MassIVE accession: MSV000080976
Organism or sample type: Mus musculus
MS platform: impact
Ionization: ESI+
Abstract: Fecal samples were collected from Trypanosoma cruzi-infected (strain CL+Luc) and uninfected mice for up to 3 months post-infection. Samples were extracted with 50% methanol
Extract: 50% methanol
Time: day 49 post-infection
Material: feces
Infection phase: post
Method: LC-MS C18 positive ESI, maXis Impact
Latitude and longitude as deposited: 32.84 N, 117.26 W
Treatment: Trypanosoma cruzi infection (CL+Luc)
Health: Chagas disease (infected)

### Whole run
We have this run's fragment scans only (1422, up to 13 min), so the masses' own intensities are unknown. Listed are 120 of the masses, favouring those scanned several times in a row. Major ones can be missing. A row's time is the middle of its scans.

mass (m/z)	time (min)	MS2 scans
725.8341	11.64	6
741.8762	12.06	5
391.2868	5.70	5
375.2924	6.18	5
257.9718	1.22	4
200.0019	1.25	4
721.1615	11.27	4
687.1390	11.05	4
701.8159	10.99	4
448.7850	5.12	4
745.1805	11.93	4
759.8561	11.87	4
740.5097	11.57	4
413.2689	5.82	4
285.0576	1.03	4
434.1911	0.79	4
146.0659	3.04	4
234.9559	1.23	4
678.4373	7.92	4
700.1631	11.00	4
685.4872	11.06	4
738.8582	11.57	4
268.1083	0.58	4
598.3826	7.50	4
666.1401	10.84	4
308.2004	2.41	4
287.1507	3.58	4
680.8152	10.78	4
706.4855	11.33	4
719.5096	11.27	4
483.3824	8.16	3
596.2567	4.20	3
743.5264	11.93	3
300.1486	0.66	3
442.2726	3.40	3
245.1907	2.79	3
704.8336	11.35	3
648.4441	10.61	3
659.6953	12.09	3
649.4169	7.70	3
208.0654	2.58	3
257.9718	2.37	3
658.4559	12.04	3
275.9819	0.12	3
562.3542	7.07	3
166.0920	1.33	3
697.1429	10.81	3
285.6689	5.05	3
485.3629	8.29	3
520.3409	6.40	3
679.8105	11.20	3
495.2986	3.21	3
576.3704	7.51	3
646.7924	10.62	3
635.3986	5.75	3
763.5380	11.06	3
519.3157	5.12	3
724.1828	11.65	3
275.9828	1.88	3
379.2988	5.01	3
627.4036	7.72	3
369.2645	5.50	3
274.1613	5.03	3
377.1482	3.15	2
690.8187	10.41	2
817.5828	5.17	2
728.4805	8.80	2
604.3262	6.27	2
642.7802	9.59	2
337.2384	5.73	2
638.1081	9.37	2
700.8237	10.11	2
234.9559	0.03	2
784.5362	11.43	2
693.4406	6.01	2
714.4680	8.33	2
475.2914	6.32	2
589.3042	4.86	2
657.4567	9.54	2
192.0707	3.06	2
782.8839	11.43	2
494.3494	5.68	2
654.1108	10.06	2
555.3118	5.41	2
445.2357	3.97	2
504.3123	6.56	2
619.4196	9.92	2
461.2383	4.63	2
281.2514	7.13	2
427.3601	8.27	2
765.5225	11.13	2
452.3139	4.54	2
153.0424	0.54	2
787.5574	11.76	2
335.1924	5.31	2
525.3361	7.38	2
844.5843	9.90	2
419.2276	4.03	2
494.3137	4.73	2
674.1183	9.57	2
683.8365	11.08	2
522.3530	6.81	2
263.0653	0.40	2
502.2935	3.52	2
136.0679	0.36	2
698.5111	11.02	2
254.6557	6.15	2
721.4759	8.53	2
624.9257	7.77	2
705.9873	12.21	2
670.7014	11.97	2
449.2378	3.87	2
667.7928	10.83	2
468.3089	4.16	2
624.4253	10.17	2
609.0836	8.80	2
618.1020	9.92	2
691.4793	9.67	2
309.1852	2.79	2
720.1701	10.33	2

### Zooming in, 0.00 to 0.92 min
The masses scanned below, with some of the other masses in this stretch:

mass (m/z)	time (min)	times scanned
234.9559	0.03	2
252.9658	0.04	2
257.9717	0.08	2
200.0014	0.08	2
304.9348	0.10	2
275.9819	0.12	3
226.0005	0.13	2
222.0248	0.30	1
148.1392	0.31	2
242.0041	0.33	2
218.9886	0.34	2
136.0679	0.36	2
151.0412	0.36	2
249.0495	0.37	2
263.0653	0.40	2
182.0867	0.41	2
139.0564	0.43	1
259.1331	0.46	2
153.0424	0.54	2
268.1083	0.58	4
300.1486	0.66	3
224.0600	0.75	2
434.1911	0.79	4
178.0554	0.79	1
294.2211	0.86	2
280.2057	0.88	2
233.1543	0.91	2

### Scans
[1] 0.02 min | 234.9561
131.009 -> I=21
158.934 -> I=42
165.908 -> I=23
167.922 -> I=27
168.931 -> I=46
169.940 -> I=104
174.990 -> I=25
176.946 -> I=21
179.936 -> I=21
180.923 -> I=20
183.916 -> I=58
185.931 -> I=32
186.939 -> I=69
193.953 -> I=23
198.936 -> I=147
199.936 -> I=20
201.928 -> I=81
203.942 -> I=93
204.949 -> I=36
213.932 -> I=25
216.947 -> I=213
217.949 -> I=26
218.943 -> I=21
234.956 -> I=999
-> Reads as inorganic or metal-containing ion.

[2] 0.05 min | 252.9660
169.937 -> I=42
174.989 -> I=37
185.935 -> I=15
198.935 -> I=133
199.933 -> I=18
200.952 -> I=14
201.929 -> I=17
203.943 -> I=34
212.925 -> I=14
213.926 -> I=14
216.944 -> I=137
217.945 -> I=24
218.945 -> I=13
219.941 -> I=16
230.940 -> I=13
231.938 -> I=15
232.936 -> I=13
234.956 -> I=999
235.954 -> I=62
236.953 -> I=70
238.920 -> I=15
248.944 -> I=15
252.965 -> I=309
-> Reads as inorganic or metal-containing ion.

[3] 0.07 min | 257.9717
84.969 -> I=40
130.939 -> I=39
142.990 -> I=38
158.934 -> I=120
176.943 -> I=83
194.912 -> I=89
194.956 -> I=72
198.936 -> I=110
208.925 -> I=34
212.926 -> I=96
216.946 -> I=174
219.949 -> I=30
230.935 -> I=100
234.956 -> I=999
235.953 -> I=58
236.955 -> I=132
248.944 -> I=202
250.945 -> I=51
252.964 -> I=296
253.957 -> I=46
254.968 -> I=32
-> Reads as inorganic or metal-containing ion.

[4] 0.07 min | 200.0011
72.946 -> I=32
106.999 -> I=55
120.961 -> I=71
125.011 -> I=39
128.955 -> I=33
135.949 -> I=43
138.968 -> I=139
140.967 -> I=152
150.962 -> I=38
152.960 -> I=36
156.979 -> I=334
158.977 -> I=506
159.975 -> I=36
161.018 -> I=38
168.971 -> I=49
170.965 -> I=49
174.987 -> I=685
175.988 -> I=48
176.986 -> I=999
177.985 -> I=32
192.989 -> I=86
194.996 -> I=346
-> Reads as inorganic or metal-containing ion.

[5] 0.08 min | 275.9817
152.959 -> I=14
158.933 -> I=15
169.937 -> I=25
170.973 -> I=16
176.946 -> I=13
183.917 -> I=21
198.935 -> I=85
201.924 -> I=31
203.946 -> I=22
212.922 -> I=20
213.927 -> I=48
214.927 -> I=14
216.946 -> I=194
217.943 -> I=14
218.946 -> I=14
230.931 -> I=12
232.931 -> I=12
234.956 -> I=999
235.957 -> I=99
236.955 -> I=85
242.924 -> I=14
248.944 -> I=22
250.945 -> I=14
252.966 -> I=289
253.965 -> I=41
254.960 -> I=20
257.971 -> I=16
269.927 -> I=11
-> Reads as inorganic or metal-containing ion.

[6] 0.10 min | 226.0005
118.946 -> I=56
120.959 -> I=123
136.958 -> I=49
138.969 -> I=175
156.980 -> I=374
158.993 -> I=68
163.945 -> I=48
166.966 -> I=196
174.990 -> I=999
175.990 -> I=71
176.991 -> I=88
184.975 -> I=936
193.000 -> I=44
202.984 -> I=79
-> Reads as inorganic or metal-containing ion.

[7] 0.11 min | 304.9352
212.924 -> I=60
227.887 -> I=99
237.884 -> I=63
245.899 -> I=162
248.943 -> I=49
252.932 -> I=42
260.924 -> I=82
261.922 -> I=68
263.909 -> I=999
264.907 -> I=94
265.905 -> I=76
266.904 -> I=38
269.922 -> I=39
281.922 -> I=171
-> Reads as inorganic or metal-containing ion.

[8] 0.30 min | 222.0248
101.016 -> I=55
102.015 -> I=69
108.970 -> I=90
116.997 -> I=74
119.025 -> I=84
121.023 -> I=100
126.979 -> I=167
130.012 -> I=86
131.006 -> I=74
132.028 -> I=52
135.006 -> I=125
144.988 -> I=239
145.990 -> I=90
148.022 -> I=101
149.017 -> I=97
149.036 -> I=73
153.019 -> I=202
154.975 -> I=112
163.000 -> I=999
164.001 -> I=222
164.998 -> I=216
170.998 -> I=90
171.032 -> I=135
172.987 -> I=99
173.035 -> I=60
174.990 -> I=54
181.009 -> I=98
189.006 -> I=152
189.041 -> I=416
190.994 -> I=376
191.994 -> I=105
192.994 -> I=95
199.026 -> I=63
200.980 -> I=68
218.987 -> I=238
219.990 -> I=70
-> Probably not a sample metabolite as such: calcium adduct ion, CaC4H12N3O3S+.

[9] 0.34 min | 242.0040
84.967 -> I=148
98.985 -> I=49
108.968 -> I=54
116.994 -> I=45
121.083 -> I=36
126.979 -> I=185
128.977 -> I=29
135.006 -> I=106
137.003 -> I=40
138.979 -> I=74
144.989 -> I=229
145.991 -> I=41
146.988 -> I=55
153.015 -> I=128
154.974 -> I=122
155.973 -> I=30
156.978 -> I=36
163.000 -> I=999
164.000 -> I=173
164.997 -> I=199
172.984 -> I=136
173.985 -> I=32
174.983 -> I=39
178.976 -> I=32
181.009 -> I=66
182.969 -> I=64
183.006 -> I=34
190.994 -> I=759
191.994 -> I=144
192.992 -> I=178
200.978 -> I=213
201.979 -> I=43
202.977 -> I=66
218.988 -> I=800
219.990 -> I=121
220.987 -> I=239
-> Reads as inorganic or metal-containing ion.

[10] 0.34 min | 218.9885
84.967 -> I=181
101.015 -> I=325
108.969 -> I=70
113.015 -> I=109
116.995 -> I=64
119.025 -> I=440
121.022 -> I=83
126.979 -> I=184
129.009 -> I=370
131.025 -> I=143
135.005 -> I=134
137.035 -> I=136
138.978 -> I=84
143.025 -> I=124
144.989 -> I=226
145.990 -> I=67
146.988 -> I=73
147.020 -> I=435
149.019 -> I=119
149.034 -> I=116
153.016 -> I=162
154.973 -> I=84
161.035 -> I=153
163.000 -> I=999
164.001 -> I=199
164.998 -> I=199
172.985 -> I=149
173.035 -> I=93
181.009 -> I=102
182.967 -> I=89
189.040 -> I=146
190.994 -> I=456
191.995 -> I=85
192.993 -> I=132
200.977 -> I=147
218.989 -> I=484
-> Precursor loses H2O to 200.977, CO to 190.994, CH2O2 to 172.985, C2H2O3 to 144.989. Ranked ion formulas (unconfirmed): C8H8ClO3S+, score 0.10.

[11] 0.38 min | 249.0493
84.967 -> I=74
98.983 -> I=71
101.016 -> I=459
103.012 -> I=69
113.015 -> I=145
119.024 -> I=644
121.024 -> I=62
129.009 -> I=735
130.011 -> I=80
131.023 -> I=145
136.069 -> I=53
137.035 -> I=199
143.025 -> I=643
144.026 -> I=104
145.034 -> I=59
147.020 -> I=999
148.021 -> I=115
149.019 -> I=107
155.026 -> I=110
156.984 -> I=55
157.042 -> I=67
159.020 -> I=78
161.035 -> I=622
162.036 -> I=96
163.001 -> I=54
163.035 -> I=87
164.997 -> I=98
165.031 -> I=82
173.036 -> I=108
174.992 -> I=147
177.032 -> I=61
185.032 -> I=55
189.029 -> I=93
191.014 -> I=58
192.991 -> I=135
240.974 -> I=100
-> Probably not a sample metabolite as such: calcium adduct ion, CaC11H14N2Cl+.

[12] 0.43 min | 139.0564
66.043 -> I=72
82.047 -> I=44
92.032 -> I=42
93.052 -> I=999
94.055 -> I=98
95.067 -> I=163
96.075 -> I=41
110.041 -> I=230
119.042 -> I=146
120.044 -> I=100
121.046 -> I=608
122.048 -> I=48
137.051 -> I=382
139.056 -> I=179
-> Precursor loses H2O to 121.046, CO2 to 95.067, CH2O2 to 93.052.

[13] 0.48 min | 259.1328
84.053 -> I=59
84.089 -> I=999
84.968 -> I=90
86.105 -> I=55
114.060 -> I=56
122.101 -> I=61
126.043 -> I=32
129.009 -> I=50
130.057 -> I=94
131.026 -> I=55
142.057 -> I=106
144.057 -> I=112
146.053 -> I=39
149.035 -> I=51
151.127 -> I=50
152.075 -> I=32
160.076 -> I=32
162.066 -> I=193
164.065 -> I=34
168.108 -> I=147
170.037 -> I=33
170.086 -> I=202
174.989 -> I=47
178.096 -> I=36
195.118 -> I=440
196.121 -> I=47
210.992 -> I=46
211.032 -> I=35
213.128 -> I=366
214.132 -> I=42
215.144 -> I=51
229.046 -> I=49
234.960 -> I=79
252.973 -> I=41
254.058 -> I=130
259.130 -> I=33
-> Precursor loses CH2O2 to 213.128, CH2O2 + H2O to 195.118.

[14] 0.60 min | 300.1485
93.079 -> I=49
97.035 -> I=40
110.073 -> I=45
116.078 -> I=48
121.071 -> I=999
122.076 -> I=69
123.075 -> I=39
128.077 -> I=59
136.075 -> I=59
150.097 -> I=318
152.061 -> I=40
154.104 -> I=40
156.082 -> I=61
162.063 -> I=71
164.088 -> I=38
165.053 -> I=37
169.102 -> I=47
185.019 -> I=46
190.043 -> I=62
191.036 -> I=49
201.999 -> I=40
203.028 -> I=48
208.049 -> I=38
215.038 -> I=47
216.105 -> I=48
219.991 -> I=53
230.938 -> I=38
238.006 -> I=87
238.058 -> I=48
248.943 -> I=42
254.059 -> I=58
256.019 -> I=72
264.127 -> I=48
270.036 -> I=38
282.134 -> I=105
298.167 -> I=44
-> Ion formula probably C14H22NO6+. A better scan would help confirm this.

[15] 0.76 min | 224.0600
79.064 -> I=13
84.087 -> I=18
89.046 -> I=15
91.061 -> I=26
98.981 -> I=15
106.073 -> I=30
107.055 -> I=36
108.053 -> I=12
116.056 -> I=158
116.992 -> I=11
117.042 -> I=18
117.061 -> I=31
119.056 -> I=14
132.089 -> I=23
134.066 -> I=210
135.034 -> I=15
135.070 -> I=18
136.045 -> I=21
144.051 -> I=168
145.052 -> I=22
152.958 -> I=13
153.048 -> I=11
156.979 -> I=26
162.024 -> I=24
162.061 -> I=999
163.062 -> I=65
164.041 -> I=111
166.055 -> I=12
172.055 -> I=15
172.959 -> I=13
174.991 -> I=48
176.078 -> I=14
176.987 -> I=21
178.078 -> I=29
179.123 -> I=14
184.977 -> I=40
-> Ion formula probably C7H14NO5S+. Another ion of the same compound would help confirm this.
Assigned peaks:
  162.061 C6H12NO2S+

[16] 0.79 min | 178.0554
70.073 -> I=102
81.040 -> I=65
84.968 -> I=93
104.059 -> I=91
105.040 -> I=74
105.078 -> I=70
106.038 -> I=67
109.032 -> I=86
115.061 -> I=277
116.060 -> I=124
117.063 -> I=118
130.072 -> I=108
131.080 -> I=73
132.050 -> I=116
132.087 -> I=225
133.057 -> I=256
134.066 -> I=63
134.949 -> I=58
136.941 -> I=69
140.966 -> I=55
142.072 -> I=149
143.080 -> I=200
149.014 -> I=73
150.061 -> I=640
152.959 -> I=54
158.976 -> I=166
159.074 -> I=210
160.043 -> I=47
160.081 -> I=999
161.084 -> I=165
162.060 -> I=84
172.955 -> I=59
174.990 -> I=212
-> Ion formula probably C6H12NO3S+. A better scan would help confirm this. Much of the strong signal is not assigned to this ion.

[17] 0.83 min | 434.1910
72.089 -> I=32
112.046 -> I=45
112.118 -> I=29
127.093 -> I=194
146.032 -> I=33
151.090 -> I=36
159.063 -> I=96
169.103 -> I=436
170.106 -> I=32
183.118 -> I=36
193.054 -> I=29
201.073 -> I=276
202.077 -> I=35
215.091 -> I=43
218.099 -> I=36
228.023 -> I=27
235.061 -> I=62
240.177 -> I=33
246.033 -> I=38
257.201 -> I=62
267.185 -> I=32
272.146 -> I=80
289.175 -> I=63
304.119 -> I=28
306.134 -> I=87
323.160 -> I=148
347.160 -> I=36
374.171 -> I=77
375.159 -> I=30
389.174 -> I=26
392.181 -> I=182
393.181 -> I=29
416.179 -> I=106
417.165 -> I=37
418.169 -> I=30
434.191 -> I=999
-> Precursor loses H2O to 416.179, C2H2O to 392.181, C2H4O2 to 374.171. Low-mass fragments fit 169.103 C13H13+.

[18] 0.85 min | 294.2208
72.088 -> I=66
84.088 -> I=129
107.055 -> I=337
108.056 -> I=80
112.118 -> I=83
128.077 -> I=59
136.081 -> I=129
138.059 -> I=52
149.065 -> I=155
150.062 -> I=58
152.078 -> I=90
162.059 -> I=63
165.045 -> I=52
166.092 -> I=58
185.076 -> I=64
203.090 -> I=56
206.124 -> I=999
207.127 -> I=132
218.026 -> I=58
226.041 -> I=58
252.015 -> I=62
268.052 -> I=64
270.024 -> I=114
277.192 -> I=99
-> Ion formula probably C16H28N3O2+. A better scan would help confirm this. Much of the strong signal is not assigned to this ion.

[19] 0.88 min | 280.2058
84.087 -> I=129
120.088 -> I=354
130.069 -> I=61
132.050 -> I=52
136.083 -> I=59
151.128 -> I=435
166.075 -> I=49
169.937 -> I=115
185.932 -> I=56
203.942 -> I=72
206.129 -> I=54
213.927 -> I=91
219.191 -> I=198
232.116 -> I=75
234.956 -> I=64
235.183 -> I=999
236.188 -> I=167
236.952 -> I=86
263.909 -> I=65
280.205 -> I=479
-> Ion formula probably C15H26N3O2+.

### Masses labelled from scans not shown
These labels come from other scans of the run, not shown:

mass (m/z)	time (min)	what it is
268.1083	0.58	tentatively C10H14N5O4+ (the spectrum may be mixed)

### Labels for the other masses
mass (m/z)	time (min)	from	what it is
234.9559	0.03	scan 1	probably an inorganic or metal-containing ion
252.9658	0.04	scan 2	probably an inorganic or metal-containing ion
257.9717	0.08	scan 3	probably an inorganic or metal-containing ion
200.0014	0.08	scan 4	probably an inorganic or metal-containing ion
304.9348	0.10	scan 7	probably an inorganic or metal-containing ion
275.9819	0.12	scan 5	probably an inorganic or metal-containing ion
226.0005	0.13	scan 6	probably an inorganic or metal-containing ion
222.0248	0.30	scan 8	probably a calcium adduct ion
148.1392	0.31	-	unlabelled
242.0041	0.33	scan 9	probably an inorganic or metal-containing ion
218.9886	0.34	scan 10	unlabelled
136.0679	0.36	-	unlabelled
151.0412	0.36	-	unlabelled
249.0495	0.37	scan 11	probably a calcium adduct ion
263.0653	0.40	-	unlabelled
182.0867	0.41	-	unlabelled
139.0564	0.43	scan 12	unlabelled
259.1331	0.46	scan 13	unlabelled
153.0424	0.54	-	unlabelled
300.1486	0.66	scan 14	tentatively C14H22NO6+
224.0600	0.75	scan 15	tentatively C7H14NO5S+
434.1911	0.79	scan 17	unlabelled
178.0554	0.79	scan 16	tentatively C6H12NO3S+ (the spectrum may be mixed)
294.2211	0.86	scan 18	tentatively C16H28N3O2+ (the spectrum may be mixed)
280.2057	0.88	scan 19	tentatively C15H26N3O2+
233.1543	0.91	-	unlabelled